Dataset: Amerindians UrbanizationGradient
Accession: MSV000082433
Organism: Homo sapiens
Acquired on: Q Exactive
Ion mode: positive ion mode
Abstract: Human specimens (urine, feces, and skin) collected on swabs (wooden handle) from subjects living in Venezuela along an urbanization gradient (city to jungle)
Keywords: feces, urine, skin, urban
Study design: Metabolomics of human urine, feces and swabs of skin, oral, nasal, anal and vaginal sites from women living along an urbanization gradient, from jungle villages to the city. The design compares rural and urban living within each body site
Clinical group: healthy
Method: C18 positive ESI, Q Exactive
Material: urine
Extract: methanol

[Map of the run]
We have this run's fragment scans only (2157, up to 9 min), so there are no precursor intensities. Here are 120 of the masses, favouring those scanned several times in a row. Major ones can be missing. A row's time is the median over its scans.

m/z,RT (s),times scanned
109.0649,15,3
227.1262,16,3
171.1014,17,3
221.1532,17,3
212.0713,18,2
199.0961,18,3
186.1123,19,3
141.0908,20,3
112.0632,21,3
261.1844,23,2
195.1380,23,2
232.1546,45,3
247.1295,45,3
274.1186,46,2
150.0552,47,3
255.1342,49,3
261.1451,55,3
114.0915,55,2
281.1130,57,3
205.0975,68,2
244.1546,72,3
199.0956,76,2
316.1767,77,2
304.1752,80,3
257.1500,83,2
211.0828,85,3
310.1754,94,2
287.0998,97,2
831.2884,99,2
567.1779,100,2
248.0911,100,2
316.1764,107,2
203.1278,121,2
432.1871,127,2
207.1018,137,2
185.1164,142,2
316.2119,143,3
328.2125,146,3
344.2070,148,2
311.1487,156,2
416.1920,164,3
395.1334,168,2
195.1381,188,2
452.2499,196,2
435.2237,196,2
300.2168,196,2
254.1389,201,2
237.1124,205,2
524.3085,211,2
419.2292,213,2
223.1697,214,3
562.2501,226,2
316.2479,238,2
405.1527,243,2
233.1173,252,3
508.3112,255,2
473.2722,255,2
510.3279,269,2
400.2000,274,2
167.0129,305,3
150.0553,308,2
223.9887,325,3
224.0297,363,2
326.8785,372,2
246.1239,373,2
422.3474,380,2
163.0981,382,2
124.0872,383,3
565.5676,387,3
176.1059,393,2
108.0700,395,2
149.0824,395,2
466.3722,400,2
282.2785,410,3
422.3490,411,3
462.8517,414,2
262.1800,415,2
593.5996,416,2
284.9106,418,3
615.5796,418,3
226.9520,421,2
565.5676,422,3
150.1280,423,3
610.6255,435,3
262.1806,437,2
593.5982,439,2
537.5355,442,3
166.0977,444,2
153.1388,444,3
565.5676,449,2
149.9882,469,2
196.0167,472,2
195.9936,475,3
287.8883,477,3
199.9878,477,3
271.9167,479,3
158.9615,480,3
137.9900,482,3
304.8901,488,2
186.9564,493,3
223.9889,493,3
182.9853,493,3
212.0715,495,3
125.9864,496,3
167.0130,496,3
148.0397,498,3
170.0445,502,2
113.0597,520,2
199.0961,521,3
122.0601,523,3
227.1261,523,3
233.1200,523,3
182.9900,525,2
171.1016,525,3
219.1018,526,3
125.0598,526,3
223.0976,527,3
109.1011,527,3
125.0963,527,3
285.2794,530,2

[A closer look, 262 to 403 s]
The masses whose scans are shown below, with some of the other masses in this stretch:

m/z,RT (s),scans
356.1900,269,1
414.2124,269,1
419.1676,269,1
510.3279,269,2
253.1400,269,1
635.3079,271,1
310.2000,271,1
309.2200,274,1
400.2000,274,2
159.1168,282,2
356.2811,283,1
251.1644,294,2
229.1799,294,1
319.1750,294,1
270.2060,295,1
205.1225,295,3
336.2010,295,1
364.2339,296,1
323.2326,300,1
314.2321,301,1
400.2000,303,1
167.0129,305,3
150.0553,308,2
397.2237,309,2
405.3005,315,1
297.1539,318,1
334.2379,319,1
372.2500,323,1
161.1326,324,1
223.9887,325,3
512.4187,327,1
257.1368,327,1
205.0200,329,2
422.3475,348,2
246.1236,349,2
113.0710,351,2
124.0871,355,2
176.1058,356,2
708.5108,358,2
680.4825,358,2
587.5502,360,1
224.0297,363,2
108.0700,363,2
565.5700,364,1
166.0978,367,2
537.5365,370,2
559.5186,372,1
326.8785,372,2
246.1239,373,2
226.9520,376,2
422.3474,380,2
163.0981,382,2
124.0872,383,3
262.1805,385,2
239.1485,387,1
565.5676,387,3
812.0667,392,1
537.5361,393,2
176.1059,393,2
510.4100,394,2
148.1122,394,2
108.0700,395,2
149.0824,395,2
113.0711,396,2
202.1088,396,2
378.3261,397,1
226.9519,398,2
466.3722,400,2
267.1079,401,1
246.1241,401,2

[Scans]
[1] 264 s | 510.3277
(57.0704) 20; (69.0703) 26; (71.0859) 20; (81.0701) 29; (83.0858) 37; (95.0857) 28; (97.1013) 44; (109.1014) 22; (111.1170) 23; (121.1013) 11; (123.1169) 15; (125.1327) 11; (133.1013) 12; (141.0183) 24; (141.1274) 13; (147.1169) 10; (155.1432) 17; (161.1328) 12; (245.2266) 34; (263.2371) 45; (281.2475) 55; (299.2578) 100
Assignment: Likely formula C24H44O10 ([M+NH4]+, ion C24H48NO10+). (p = 0.93).
Annotated peaks: m/z 57.0704 C4H9+ | m/z 69.0703 C5H9+ | m/z 71.0859 C5H11+ | m/z 81.0701 C6H9+ | m/z 83.0858 C6H11+ | m/z 95.0857 C7H11+ | m/z 97.1013 C7H13+ | m/z 109.1014 C8H13+ | m/z 111.1170 C8H15+ | m/z 121.1013 C9H13+ | m/z 123.1169 C9H15+ | m/z 125.1327 C9H17+ | m/z 133.1013 C10H13+ | m/z 141.0183 C6H5O4+ | m/z 141.1274 C9H17O+ | m/z 147.1169 C11H15+ | m/z 155.1432 C10H19O+ | m/z 161.1328 C12H17+ | m/z 245.2266 C18H29+ | m/z 263.2371 C18H31O+ | m/z 281.2475 C18H33O2+ | m/z 299.2578 C18H35O3+

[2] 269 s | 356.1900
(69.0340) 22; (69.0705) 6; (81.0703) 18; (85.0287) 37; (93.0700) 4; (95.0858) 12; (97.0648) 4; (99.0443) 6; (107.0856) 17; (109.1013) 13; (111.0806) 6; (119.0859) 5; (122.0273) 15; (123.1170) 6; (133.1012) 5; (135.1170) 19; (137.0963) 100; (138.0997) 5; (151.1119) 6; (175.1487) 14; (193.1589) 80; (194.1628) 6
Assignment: Candidate ion formulas, none certain: C18H30NO4S+, score 0.71; C14H30NO9+, score 0.13. Top candidate: [M+H]+ of C18H29NO4S. If C18H30NO4S+: assigned product ions: 193.1589 C13H21O+, 175.1487 C13H19+, 151.1119 C10H15O+, 137.0963 C9H13O+, 135.1170 C10H15+, 133.1012 C10H13+, 123.1170 C9H15+, 122.0273 C3H8NO2S+, 119.0859 C9H11+, 111.0806 C7H11O+, 109.1013 C8H13+, 107.0856 C8H11+, 99.0443 C5H7O2+, 97.0648 C6H9O+, 95.0858 C7H11+, 93.0700 C7H9+, 85.0287 C4H5O2+, 81.0703 C6H9+, 69.0705 C5H9+, 69.0340 C4H5O+.

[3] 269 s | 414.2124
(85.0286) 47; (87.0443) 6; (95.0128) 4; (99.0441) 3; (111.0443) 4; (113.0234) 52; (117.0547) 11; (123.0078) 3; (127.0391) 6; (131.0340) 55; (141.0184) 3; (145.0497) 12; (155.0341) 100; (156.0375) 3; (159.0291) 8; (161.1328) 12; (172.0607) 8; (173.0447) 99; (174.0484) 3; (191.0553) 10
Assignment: Ion formula probably C20H32NO8+. (p = 0.85).
Annotated peaks: m/z 85.0286 C4H5O2+ | m/z 87.0443 C4H7O2+ | m/z 111.0443 C6H7O2+ | m/z 113.0234 C5H5O3+ | m/z 117.0547 C5H9O3+ | m/z 127.0391 C6H7O3+ | m/z 131.0340 C5H7O4+ | m/z 145.0497 C6H9O4+ | m/z 155.0341 C7H7O4+ | m/z 159.0291 C6H7O5+ | m/z 161.1328 C12H17+ | m/z 172.0607 C7H10NO4+ | m/z 173.0447 C7H9O5+ | m/z 191.0553 C7H11O6+

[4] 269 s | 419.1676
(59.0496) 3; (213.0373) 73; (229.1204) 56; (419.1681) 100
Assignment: Likely formula C20H28O8 ([M+Na]+, ion C20H28NaO8+). (p = 0.87).
Annotated peaks: m/z 213.0373 C7H10NaO6+ | m/z 229.1204 C13H18NaO2+ loss of C7H10O6 | m/z 419.1681 C20H28NaO8+ precursor

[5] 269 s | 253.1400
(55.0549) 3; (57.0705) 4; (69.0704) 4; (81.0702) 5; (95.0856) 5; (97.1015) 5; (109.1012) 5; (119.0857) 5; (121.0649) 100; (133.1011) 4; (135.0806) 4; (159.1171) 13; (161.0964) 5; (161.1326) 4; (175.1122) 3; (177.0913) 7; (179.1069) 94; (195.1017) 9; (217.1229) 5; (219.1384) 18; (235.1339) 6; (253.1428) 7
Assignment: Small ions: 97.1015 C7H13+, 81.0702 C6H9+.

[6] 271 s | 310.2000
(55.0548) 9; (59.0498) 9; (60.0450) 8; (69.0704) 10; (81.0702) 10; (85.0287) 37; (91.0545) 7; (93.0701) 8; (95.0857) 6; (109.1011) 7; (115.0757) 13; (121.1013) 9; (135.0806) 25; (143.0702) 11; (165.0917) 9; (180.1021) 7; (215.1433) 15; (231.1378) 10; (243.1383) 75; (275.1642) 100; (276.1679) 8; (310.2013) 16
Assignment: Ion formula probably C17H28NO4+. A better scan would help confirm this. (p = 0.70).
Annotated peaks: m/z 55.0548 C4H7+ | m/z 59.0498 C3H7O+ | m/z 60.0450 C2H6NO+ | m/z 69.0704 C5H9+ | m/z 81.0702 C6H9+ | m/z 85.0287 C4H5O2+ | m/z 91.0545 C7H7+ | m/z 93.0701 C7H9+ | m/z 95.0857 C7H11+ | m/z 109.1011 C8H13+ | m/z 115.0757 C6H11O2+ loss of C11H17NO2 | m/z 121.1013 C9H13+ loss of C8H15NO4 | m/z 135.0806 C9H11O+ loss of C8H17NO3 | m/z 143.0702 C7H11O3+ loss of C10H17NO | m/z 165.0917 C10H13O2+ loss of C7H15NO2 | m/z 180.1021 C10H14NO2+ loss of C7H14O2 | m/z 215.1433 C15H19O+ | m/z 231.1378 C15H19O2+ | m/z 243.1383 C16H19O2+ | m/z 275.1642 C17H23O3+ loss of H2O + NH3 | m/z 310.2013 C17H28NO4+ precursor

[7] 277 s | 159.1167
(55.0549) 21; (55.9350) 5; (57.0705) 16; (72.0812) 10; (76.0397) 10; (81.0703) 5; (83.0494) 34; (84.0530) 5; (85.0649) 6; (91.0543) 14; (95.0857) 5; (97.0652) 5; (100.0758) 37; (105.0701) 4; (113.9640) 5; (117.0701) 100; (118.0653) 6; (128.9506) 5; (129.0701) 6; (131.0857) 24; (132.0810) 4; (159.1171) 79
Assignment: Ion formula probably C12H15+. (p = 0.80).
Annotated peaks: m/z 55.0549 C4H7+ loss of C8H8 | m/z 57.0705 C4H9+ loss of C8H6 | m/z 81.0703 C6H9+ loss of C6H6 | m/z 91.0543 C7H7+ loss of C5H8 | m/z 95.0857 C7H11+ loss of C5H4 | m/z 105.0701 C8H9+ loss of C4H6 | m/z 117.0701 C9H9+ loss of C3H6 | m/z 129.0701 C10H9+ loss of C2H6 | m/z 131.0857 C10H11+ loss of C2H4 | m/z 159.1171 C12H15+ precursor

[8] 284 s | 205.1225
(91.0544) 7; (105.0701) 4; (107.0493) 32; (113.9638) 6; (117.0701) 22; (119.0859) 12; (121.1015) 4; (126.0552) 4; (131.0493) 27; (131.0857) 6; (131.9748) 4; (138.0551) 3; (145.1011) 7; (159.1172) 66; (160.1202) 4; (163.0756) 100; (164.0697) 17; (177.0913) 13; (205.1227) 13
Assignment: Composition C13H17O2+; not identified further. (p = 0.99).
Annotated peaks: m/z 91.0544 C7H7+ loss of C6H10O2 | m/z 105.0701 C8H9+ loss of C5H8O2 | m/z 107.0493 C7H7O+ loss of C6H10O | m/z 117.0701 C9H9+ loss of C4H8O2 | m/z 119.0859 C9H11+ loss of C4H6O2 | m/z 131.0493 C9H7O+ loss of C4H10O | m/z 131.0857 C10H11+ loss of C3H6O2 | m/z 145.1011 C11H13+ loss of C2H4O2 | m/z 159.1172 C12H15+ loss of CH2O2 | m/z 163.0756 C10H11O2+ loss of C3H6 | m/z 177.0913 C11H13O2+ loss of C2H4 | m/z 205.1227 C13H17O2+ precursor
Candidates, with the chance of each: 2-Hydroxyibuprofen, CC(C(=O)O)c1ccc(CC(C)(C)O)cc1 as [M+H-H2O]+, p=0.28 | 3-Isovalidene-3alpha,4-dihydrophthalide, CC(C)CC=C1OC(=O)C2=CC=CCC12 as [M+H]+, p=0.05 | not listed, p=0.67

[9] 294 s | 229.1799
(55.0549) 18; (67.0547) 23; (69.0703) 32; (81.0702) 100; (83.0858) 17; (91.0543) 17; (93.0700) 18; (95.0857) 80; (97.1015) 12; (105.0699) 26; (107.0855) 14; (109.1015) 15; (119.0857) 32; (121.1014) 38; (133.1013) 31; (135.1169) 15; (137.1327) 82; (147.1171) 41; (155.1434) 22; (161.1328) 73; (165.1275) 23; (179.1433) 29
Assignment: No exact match. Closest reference: FA 12:1;O ([M+H]+ 215.1642), shifted by +14.0157 (+CH2). 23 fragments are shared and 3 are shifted. So [M+H]+ of C13H24O3. The link is tentative.
Annotated peaks: m/z 55.0549 C4H7+ loss of C9H18O3 | m/z 67.0547 C5H7+ loss of C8H18O3 | m/z 69.0703 C5H9+ loss of C8H16O3 | m/z 81.0702 C6H9+ loss of C7H16O3 | m/z 83.0858 C6H11+ loss of C7H14O3 | m/z 91.0543 C7H7+ | m/z 93.0700 C7H9+ | m/z 95.0857 C7H11+ loss of C6H14O3 | m/z 97.1015 C7H13+ loss of C6H12O3 | m/z 105.0699 C8H9+ | m/z 107.0855 C8H11+ | m/z 109.1015 C8H13+ loss of C5H12O3 | m/z 119.0857 C9H11+ | m/z 121.1014 C9H13+ | m/z 133.1013 C10H13+ | m/z 135.1169 C10H15+ | m/z 137.1327 C10H17+ loss of C3H8O3 | m/z 147.1171 C11H15+ | m/z 155.1434 C10H19O+ loss of C3H6O2 | m/z 161.1328 C12H17+ | m/z 179.1433 C12H19O+

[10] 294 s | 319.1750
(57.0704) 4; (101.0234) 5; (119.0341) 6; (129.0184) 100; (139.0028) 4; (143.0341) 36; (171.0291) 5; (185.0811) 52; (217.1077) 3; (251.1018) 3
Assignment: Likely formula C15H26O7 ([M+H]+, ion C15H27O7+). (p = 1.00). Class: Carboxylic acids and derivatives.
Annotated peaks: m/z 101.0234 C4H5O3+ | m/z 119.0341 C4H7O4+ | m/z 129.0184 C5H5O4+ loss of C10H22O3 | m/z 143.0341 C6H7O4+ loss of C9H20O3 | m/z 171.0291 C7H7O5+ | m/z 185.0811 C9H13O4+ loss of C6H14O3
Candidates for C15H26O7 [M+H]+, with the chance of each: CCCCOC(=O)CC(O)(CC(=O)OCCCC)C(=O)OC (in silico), p=0.12 | CCCCOC(=O)CC(O)(CC(=O)OC)C(=O)OCCCC (in silico), p=0.07 | CCCCOC(CC(=O)OC)(CC(=O)OCCC)C(=O)OC, p=0.03 | not listed, p=0.78

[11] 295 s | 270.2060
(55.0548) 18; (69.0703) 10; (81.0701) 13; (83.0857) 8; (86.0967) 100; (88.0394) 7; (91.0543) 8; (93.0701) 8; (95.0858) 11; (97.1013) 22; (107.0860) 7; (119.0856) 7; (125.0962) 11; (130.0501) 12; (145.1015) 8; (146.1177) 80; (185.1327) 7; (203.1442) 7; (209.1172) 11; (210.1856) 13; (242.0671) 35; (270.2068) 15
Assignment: Composition C15H28NO3+; not identified further. (p = 1.00). Class: Carboxylic acids and derivatives.
Annotated peaks: m/z 55.0548 C4H7+ | m/z 69.0703 C5H9+ | m/z 81.0701 C6H9+ loss of C9H19NO3 | m/z 83.0857 C6H11+ loss of C9H17NO3 | m/z 86.0967 C5H12N+ loss of C10H16O3 | m/z 88.0394 C3H6NO2+ loss of C12H22O | m/z 91.0543 C7H7+ | m/z 93.0701 C7H9+ loss of C8H19NO3 | m/z 95.0858 C7H11+ loss of C8H17NO3 | m/z 97.1013 C7H13+ loss of C8H15NO3 | m/z 107.0860 C8H11+ loss of C7H17NO3 | m/z 119.0856 C9H11+ | m/z 125.0962 C8H13O+ loss of C7H15NO2 | m/z 130.0501 C5H8NO3+ loss of C10H20 | m/z 145.1015 C11H13+ | m/z 146.1177 C7H16NO2+ loss of C8H12O | m/z 185.1327 C14H17+ | m/z 203.1442 C14H19O+ | m/z 210.1856 C13H24NO+ loss of C2H4O2 | m/z 270.2068 C15H28NO3+ precursor
Candidates for C15H27NO3 [M+H]+, with the chance of each: methyl (2R)-4-methyl-2-[[(E)-oct-2-enoyl]amino]pentanoate, CCCCCC=CC(=O)NC(CC(C)C)C(=O)OC, p=0.10 | not listed, p=0.90

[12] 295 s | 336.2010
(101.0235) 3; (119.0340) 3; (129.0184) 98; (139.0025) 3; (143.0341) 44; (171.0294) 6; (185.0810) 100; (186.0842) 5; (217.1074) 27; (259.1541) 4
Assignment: Appears at about the same time as scan 10, and the two masses fit one molecule, C15H26O7, as [M+H]+ there and [M+NH4]+ here. So this ion is probably C15H30NO7+.
Annotated peaks: m/z 129.0184 C5H5O4+ | m/z 143.0341 C6H7O4+ | m/z 171.0294 C7H7O5+ | m/z 217.1074 C10H17O5+ loss of C5H13NO2 | m/z 259.1541 C13H23O5+ loss of C2H7NO2
Candidates for C15H26O7 [M+NH4]+, with the chance of each: CCCCOC(=O)CC(O)(CC(=O)OCCCC)C(=O)OC (in silico), p=0.08 | CCCCOC(=O)CC(O)(CC(=O)OC)C(=O)OCCCC (in silico), p=0.04 | not listed, p=0.88

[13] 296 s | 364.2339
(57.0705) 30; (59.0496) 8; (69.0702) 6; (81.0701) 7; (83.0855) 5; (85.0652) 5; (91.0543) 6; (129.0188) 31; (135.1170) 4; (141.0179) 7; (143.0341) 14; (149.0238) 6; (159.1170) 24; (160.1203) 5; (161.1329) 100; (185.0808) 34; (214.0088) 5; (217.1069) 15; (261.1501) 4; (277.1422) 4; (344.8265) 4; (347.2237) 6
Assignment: Likely formula C17H30O7 ([M+NH4]+, ion C17H34NO7+). A better scan would help confirm this. (p = 0.77).
Annotated peaks: m/z 57.0705 C4H9+ | m/z 59.0496 C3H7O+ | m/z 69.0702 C5H9+ | m/z 81.0701 C6H9+ | m/z 83.0855 C6H11+ | m/z 85.0652 C5H9O+ | m/z 91.0543 C7H7+ | m/z 129.0188 C5H5O4+ | m/z 135.1170 C10H15+ | m/z 141.0179 C6H5O4+ | m/z 143.0341 C6H7O4+ | m/z 149.0238 C8H5O3+ | m/z 159.1170 C12H15+ | m/z 161.1329 C12H17+ | m/z 185.0808 C9H13O4+ | m/z 217.1069 C10H17O5+ loss of C7H17NO2 | m/z 261.1501 C16H21O3+
Candidates for C17H30O7 [M+NH4]+, with the chance of each: CCCCOC(=O)CC(O)(CC(=O)OCCC)C(=O)OCCCC, p=0.30 | CCCCOC(=O)CC(O)(CC(=O)OCCCC)C(=O)OCCC (in silico), p=0.03 | CCCCOC(=O)CC(CC(=O)OC)(OCCCC)C(=O)OCC, p=0.03 | not listed, p=0.64

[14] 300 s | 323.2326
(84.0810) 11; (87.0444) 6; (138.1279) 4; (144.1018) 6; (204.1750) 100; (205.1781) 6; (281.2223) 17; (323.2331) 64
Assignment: Ion formula probably C18H31N2O3+. (p = 0.51).
Annotated peaks: m/z 84.0810 C5H10N+ | m/z 87.0444 C4H7O2+ | m/z 138.1279 C9H16N+ loss of C9H15NO3 | m/z 144.1018 C7H14NO2+ loss of C11H17NO | m/z 204.1750 C14H22N+ loss of C4H9NO3 | m/z 281.2223 C16H29N2O2+ loss of C2H2O | m/z 323.2331 C18H31N2O3+ precursor

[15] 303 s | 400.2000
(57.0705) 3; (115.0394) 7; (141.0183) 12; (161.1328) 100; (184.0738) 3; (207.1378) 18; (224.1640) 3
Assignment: [M+NH4]+ of C19H26O8; a weak lead is CC(C)Cc1ccc(C(C)C(=O)OC2OC(C(=O)O)C(O)C(O)C2O)cc1 or something close to it. (p = 0.51). Class: Organooxygen compounds.
Annotated peaks: m/z 115.0394 C5H7O3+ | m/z 141.0183 C6H5O4+ | m/z 161.1328 C12H17+ | m/z 207.1378 C13H19O2+ loss of C6H11NO6

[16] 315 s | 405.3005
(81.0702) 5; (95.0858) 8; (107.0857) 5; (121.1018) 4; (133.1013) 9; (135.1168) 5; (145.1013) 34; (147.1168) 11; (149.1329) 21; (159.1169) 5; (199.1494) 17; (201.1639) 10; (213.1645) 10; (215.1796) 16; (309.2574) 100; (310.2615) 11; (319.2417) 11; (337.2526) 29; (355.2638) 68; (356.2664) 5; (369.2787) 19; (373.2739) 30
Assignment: methyl (3alpha)-3-hydroxy-12-oxocholan-24-oate, C25H40O4, [M+H]+, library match (level 2). SMILES COC(=O)CCC(C)C1CCC2C3CCC4CC(O)CCC4(C)C3CC(=O)C12C. Compound class: Lipids and lipid-like molecules > Steroids and steroid derivatives.
Annotated peaks: m/z 81.0702 C6H9+ | m/z 95.0858 C7H11+ | m/z 107.0857 C8H11+ | m/z 121.1018 C9H13+ | m/z 133.1013 C10H13+ | m/z 135.1168 C10H15+ | m/z 145.1013 C11H13+ | m/z 147.1168 C11H15+ | m/z 149.1329 C11H17+ | m/z 159.1169 C12H15+ | m/z 199.1494 C15H19+ | m/z 201.1639 C15H21+ | m/z 213.1645 C16H21+ loss of C9H20O4 | m/z 215.1796 C16H23+ loss of C9H18O4 | m/z 309.2574 C23H33+ | m/z 319.2417 C24H31+ | m/z 337.2526 C24H33O+ | m/z 355.2638 C24H35O2+ | m/z 369.2787 C25H37O2+ loss of 2 H2O | m/z 373.2739 C24H37O3+ loss of CH4O

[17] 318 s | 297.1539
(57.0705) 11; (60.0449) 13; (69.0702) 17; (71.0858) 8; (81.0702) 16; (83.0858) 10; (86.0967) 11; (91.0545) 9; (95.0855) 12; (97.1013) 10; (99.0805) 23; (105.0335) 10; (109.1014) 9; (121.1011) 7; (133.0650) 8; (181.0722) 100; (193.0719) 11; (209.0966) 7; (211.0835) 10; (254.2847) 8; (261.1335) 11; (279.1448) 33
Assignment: Likely formula C13H20N4O4 ([M+H]+, ion C13H21N4O4+). (p = 0.77).
Annotated peaks: m/z 57.0705 C4H9+ | m/z 60.0449 C2H6NO+ | m/z 69.0702 C5H9+ | m/z 71.0858 C5H11+ | m/z 81.0702 C6H9+ | m/z 83.0858 C6H11+ | m/z 86.0967 C5H12N+ | m/z 91.0545 C7H7+ | m/z 95.0855 C7H11+ | m/z 97.1013 C7H13+ | m/z 99.0805 C6H11O+ loss of C7H10N4O3 | m/z 105.0335 C7H5O+ loss of C6H16N4O3 | m/z 109.1014 C8H13+ loss of C5H8N4O4 | m/z 121.1011 C9H13+ loss of C4H8N4O4 | m/z 133.0650 C9H9O+ loss of C4H12N4O3 | m/z 181.0722 C7H9N4O2+ loss of C6H12O2 | m/z 193.0719 C8H9N4O2+ loss of C5H12O2 | m/z 211.0835 C8H11N4O3+ loss of C5H10O | m/z 261.1335 C13H17N4O2+ loss of 2 H2O | m/z 279.1448 C13H19N4O3+ loss of H2O
Candidates for C13H20N4O4 [M+H]+, with the chance of each: 1-(5,6-dihydroxyhexyl)-3,7-dimethylpurine-2,6-dione, Cn1cnc2c1c(=O)n(CCCCC(O)CO)c(=O)n2C, p=0.14 | 1-(4,5-dihydroxyhexyl)-3,7-dimethylpurine-2,6-dione, CC(O)C(O)CCCn1c(=O)c2c(ncn2C)n(C)c1=O, p=0.05 | not listed, p=0.81

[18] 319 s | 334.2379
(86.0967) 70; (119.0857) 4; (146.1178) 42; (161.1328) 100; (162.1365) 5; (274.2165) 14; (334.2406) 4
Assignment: Likely COC(=O)C(CC(C)C)NC(=O)C(C)c1ccc(CC(C)C)cc1 or a close isomer (C20H31NO3, [M+H]+). (p = 0.72). Class: Prenol lipids.
Annotated peaks: m/z 86.0967 C5H12N+ | m/z 119.0857 C9H11+ | m/z 146.1178 C7H16NO2+ loss of C13H16O | m/z 161.1328 C12H17+ loss of C8H15NO3 | m/z 274.2165 C18H28NO+ loss of C2H4O2 | m/z 334.2406 C20H32NO3+ precursor

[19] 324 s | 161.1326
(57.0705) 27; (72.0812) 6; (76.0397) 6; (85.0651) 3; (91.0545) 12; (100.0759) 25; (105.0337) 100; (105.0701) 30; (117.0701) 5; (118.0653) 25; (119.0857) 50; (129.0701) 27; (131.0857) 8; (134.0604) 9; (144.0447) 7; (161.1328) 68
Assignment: Ion formula probably C12H17+.

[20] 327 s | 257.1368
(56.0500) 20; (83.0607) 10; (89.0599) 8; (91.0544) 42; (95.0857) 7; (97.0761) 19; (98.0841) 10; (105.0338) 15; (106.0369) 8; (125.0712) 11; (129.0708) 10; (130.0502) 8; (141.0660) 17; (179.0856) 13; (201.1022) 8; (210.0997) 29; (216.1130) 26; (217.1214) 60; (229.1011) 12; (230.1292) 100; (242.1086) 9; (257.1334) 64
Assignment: Small ions: 129.0708 C10H9+, 125.0712 C6H9N2O+, 97.0761 C5H9N2+, 95.0857 C7H11+, 91.0544 C7H7+, 89.0599 C4H9O2+, 83.0607 C4H7N2+, 56.0500 C3H6N+.

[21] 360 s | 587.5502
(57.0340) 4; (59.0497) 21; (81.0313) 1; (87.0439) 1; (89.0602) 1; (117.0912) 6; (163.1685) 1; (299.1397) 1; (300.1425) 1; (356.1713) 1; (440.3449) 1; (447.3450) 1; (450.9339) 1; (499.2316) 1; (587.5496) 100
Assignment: Candidate ion formulas, none certain: C38H71N2O2+, score 0.41. Small ions: 87.0439 C4H7O2+, 59.0497 C3H7O+, 57.0340 C3H5O+.

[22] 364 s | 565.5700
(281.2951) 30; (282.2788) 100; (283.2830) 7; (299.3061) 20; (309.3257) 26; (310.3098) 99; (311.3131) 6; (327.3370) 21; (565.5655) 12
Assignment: Likely N-[2-(hexadecanoylamino)ethyl]octadecanamide, CCCCCCCCCCCCCCCCCC(=O)NCCNC(=O)CCCCCCCCCCCCCCC or a close isomer (C36H72N2O2, [M+H]+). (p = 0.73). Class: Fatty Acyls.
Annotated peaks: m/z 281.2951 C18H37N2+ | m/z 282.2788 C18H36NO+ | m/z 299.3061 C18H39N2O+ | m/z 309.3257 C20H41N2+ | m/z 310.3098 C20H40NO+ | m/z 327.3370 C20H43N2O+ | m/z 565.5655 C36H73N2O2+ precursor

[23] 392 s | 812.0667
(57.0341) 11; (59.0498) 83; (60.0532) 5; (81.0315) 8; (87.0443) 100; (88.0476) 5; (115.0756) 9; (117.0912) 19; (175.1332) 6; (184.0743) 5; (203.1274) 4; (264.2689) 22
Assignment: Small ions: 87.0443 C4H7O2+, 59.0498 C3H7O+, 57.0341 C3H5O+.

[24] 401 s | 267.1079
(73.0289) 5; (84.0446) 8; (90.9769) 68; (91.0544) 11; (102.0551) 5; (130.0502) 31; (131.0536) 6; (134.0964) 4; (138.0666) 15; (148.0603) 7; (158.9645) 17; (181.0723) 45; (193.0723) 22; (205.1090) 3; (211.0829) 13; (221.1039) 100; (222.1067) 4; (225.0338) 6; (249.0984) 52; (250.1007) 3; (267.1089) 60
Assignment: Tentatively 1-(3-carboxypropyl)-3,7-dimethylxanthine, Cn1cnc2c1c(=O)n(CCCC(=O)O)c(=O)n2C (C11H14N4O4, [M+H]+). (p = 0.56).
Annotated peaks: m/z 73.0289 C3H5O2+ loss of C8H10N4O2 | m/z 84.0446 C4H6NO+ loss of C7H9N3O3 | m/z 91.0544 C7H7+ loss of C4H8N4O4 | m/z 102.0551 C4H8NO2+ loss of C7H7N3O2 | m/z 130.0502 C5H8NO3+ loss of C6H7N3O | m/z 138.0666 C6H8N3O+ loss of C5H7NO3 | m/z 148.0603 C5H10NO4+ loss of C6H5N3 | m/z 181.0723 C7H9N4O2+ loss of C4H6O2 | m/z 193.0723 C8H9N4O2+ loss of C3H6O2 | m/z 211.0829 C8H11N4O3+ loss of C3H4O | m/z 221.1039 C10H13N4O2+ loss of CH2O2 | m/z 249.0984 C11H13N4O3+ loss of H2O | m/z 267.1089 C11H15N4O4+ precursor
Candidates for C11H14N4O4 [M+H]+, with the chance of each: 1-(3-carboxypropyl)-3,7-dimethylxanthine, Cn1cnc2c1c(=O)n(CCCC(=O)O)c(=O)n2C, p=0.56 | not listed, p=0.44

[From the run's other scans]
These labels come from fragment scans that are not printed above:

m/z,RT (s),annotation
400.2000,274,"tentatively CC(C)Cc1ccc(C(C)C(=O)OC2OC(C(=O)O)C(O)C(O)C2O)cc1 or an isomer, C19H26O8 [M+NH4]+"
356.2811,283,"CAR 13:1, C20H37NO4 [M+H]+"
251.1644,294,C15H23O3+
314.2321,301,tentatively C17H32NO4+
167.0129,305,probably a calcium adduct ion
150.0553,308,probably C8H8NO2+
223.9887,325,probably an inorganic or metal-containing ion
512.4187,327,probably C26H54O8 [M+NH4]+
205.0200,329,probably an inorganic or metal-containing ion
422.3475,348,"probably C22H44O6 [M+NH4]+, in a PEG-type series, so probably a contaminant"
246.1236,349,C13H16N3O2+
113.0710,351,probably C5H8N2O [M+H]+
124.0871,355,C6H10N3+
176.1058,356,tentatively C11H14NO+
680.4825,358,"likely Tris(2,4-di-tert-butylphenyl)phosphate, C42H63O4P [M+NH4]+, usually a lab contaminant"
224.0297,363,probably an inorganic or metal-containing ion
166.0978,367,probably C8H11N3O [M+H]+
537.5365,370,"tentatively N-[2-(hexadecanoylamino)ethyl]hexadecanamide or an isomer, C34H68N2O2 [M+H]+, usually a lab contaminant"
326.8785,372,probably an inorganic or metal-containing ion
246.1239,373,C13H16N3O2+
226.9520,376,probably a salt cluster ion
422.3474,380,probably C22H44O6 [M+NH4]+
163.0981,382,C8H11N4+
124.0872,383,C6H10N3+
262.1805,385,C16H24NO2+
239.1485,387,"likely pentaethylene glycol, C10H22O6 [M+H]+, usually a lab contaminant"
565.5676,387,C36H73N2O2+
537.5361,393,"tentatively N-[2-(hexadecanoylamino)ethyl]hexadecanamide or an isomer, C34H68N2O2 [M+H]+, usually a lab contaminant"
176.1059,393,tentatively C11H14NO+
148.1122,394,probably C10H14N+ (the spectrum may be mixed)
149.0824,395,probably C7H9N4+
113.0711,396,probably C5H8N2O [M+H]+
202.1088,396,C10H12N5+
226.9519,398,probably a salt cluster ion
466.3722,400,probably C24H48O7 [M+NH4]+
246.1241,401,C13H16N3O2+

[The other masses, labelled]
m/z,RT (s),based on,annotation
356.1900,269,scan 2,unknown
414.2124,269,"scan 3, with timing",probably [M+NH4]+ of the molecule that gives 419.1676 (C20H28O8)
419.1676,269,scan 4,probably C20H28O8 [M+Na]+
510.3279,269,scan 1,probably C24H44O10 [M+NH4]+
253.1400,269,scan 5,unknown
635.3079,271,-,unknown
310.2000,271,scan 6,tentatively C17H28NO4+
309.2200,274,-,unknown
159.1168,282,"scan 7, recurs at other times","tentatively C12H15+ (perhaps background, or a peak's tail)"
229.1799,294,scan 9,probably C13H24O3 [M+H]+
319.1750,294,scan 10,probably C15H26O7 [M+H]+
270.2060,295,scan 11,C15H28NO3+
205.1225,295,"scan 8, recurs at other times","C13H17O2+ (perhaps background, or a peak's tail)"
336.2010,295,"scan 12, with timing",probably [M+NH4]+ of the molecule that gives 319.1750 (C15H26O7)
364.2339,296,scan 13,probably C17H30O7 [M+NH4]+
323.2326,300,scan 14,tentatively C18H31N2O3+
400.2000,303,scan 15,"tentatively CC(C)Cc1ccc(C(C)C(=O)OC2OC(C(=O)O)C(O)C(O)C2O)cc1 or an isomer, C19H26O8 [M+NH4]+"
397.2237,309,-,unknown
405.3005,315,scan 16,"putatively methyl (3alpha)-3-hydroxy-12-oxocholan-24-oate, C25H40O4 [M+H]+"
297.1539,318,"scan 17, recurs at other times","probably C13H20N4O4 [M+H]+ (perhaps background, or a peak's tail)"
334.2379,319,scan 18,"likely COC(=O)C(CC(C)C)NC(=O)C(C)c1ccc(CC(C)C)cc1 or an isomer, C20H31NO3 [M+H]+"
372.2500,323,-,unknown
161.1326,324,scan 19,tentatively C12H17+
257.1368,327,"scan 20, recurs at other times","unknown (perhaps background, or a peak's tail)"
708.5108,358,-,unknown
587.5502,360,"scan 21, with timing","probably [M+Na]+ of the molecule that gives 565.5700 (likely N-[2-(hexadecanoylamino)ethyl]octadecanamide or an isomer), usually a lab contaminant"
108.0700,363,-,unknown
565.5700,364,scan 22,"likely N-[2-(hexadecanoylamino)ethyl]octadecanamide or an isomer, C36H72N2O2 [M+H]+, usually a lab contaminant"
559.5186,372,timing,"probably [M+Na]+ of the molecule that gives 537.5365 (tentatively N-[2-(hexadecanoylamino)ethyl]hexadecanamide or an isomer), usually a lab contaminant"
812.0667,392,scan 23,unknown
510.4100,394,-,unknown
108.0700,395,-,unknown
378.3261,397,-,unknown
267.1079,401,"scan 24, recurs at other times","tentatively 1-(3-carboxypropyl)-3,7-dimethylxanthine, C11H14N4O4 [M+H]+ (perhaps background, or a peak's tail)"

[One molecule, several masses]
- At 269 s, 2 masses probably come from one molecule, C20H28O8: 419.1676 [M+Na]+ and 414.2124 [M+NH4]+.
- At 294 s, 2 masses probably come from one molecule, C15H26O7: 319.1750 [M+H]+ and 336.2010 [M+NH4]+.
- At 364 s, 2 masses probably come from one molecule, likely N-[2-(hexadecanoylamino)ethyl]octadecanamide or an isomer (C36H72N2O2), usually a lab contaminant: 565.5700 [M+H]+ and 587.5502 [M+Na]+.
- At 370 s, 2 masses probably come from one molecule, tentatively N-[2-(hexadecanoylamino)ethyl]hexadecanamide or an isomer (C34H68N2O2), usually a lab contaminant: 537.5365 [M+H]+ and 559.5186 [M+Na]+.